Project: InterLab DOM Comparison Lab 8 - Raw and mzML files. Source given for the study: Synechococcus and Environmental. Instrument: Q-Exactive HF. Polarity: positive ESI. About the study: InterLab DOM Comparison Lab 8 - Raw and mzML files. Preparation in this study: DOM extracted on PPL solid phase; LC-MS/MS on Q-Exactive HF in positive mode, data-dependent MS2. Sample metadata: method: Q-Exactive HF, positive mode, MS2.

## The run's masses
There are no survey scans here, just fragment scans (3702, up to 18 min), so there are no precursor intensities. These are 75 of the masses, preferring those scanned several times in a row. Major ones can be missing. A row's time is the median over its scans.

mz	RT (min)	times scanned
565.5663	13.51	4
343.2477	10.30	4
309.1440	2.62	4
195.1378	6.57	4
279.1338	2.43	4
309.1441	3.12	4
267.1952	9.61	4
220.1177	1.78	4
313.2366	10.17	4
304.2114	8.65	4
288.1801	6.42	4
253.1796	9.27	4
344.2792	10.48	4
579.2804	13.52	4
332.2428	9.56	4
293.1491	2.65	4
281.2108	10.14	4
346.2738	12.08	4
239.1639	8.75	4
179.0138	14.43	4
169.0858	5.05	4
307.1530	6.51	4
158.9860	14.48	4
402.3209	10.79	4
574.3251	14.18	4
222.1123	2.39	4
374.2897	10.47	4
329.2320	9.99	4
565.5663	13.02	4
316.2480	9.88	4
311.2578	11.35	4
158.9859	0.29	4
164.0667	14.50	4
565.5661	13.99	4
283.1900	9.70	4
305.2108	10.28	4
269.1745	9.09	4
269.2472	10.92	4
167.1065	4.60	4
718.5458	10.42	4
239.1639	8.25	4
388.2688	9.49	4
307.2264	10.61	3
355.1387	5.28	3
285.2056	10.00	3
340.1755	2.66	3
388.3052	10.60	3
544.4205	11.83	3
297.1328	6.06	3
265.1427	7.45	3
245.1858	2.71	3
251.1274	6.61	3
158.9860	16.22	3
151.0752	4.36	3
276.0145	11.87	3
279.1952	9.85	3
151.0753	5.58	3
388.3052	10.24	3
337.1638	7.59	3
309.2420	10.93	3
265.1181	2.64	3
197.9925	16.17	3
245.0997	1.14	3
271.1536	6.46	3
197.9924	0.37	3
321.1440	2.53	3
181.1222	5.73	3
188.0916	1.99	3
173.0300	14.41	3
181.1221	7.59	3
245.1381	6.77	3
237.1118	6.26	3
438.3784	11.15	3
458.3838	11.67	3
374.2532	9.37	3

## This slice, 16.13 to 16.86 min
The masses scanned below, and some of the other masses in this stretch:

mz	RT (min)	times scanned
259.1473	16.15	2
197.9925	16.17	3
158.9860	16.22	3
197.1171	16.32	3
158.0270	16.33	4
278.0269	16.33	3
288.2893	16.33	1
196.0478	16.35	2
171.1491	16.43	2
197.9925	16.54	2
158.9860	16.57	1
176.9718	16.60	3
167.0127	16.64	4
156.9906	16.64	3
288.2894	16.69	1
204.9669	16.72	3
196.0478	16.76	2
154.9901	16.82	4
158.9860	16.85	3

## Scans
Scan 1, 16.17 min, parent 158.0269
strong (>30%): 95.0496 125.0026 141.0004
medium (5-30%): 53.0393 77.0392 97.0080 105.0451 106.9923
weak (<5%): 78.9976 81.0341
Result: Composition C6H8NO2S+; not identified further. Likely class: Benzene and substituted derivatives.
Peak formulas, by exact mass:
53.0393: C4H5+
77.0392: C6H5+ loss of H3NO2S
95.0496: C6H7O+ loss of HNOS
141.0004: C6H5O2S+ loss of NH3

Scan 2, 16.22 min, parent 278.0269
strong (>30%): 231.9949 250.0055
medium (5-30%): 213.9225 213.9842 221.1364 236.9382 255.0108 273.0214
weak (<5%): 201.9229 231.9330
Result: Reads as metal adduct ion.

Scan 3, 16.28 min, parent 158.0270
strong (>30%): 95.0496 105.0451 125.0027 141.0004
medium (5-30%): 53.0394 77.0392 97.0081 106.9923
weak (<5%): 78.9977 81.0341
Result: Composition C6H8NO2S+; not identified further.
Peak formulas, by exact mass:
53.0394: C4H5+
77.0392: C6H5+ loss of H3NO2S
95.0496: C6H7O+ loss of HNOS
141.0004: C6H5O2S+ loss of NH3

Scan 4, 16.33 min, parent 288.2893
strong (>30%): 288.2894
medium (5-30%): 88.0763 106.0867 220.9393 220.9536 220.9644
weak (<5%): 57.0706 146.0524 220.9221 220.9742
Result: Composition C17H38NO2+; not identified further.

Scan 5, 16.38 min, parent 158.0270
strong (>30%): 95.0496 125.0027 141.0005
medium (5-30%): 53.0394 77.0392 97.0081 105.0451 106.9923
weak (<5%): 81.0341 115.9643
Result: Composition C6H8NO2S+; not identified further.
Peak formulas, by exact mass:
53.0394: C4H5+
77.0392: C6H5+ loss of H3NO2S
95.0496: C6H7O+ loss of HNOS
141.0005: C6H5O2S+ loss of NH3

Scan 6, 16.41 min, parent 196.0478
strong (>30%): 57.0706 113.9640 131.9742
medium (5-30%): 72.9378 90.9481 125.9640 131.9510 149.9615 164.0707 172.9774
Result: No formula scored well. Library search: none.

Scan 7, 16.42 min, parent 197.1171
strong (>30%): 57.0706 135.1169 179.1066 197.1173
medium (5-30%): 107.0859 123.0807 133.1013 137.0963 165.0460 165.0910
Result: [M+H]+ of C11H16O3; probably Loliolide, CC1(C)CC(O)CC2(C)OC(=O)C=C12 or a near isomer.
Peak formulas, by exact mass:
57.0706: C4H9+
107.0859: C8H11+ loss of C3H6O3
123.0807: C8H11O+ loss of C3H6O2
133.1013: C10H13+ loss of CH2O2 + H2O
135.1169: C10H15+ loss of CH2O3
137.0963: C9H13O+ loss of C2H4O2
165.0910: C10H13O2+ loss of CH4O
179.1066: C11H15O2+ loss of H2O
197.1173: C11H17O3+ precursor
Chance of each structure for C11H16O3 [M+H]+:
Loliolide, CC1(C)CC(O)CC2(C)OC(=O)C=C12 (0.39)
other (0.61)

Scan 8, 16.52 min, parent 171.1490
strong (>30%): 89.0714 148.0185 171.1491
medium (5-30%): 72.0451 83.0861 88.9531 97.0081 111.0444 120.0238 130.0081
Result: Ion formula probably C9H19N2O+. This spectrum alone may not be enough to confirm it.

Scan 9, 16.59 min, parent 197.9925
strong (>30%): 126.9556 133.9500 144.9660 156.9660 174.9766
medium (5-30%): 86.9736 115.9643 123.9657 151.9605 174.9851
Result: Reads as inorganic or metal-containing ion.

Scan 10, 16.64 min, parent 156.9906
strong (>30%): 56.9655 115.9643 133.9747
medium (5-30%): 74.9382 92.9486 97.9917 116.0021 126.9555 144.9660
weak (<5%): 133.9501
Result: Reads as inorganic or metal-containing ion.

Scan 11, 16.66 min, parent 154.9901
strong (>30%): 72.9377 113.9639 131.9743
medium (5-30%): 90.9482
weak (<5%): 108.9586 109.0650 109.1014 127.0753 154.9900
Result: Reads as inorganic or metal-containing ion.

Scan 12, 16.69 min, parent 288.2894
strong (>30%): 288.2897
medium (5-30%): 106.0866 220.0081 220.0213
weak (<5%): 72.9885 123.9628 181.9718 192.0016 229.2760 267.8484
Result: Ion formula probably C17H38NO2+.

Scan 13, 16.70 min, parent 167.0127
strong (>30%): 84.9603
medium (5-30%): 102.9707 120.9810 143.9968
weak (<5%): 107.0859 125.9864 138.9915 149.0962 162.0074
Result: Reads as inorganic or metal-containing ion.

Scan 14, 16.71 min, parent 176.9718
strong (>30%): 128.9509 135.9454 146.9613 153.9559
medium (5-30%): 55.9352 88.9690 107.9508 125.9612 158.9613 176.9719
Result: Reads as inorganic or metal-containing ion.

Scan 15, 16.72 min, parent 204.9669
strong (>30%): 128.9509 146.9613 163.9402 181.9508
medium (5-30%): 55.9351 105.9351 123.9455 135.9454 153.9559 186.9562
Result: Reads as inorganic or metal-containing ion.

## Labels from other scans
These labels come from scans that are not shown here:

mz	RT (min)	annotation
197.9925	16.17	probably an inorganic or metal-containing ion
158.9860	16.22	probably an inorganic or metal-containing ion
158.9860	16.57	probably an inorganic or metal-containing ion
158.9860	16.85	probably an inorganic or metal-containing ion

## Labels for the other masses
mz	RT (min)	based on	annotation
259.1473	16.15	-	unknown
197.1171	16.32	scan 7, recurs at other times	likely Loliolide or an isomer, C11H16O3 [M+H]+ (perhaps background, or a peak's tail)
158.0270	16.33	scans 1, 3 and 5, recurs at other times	C6H8NO2S+ (perhaps background, or a peak's tail)
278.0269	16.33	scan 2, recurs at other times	probably a metal adduct ion (perhaps background, or a peak's tail)
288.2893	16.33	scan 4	probably C17H38NO2+
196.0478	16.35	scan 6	unknown
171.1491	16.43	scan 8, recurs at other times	tentatively C9H19N2O+ (perhaps background, or a peak's tail)
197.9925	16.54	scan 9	probably an inorganic or metal-containing ion
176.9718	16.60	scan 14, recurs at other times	probably an inorganic or metal-containing ion (perhaps background, or a peak's tail)
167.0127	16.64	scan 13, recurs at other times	probably an inorganic or metal-containing ion (perhaps background, or a peak's tail)
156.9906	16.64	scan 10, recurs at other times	probably an inorganic or metal-containing ion (perhaps background, or a peak's tail)
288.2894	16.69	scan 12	tentatively C17H38NO2+
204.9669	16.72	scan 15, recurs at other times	probably an inorganic or metal-containing ion (perhaps background, or a peak's tail)
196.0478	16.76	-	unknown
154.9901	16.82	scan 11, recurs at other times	probably an inorganic or metal-containing ion (perhaps background, or a peak's tail)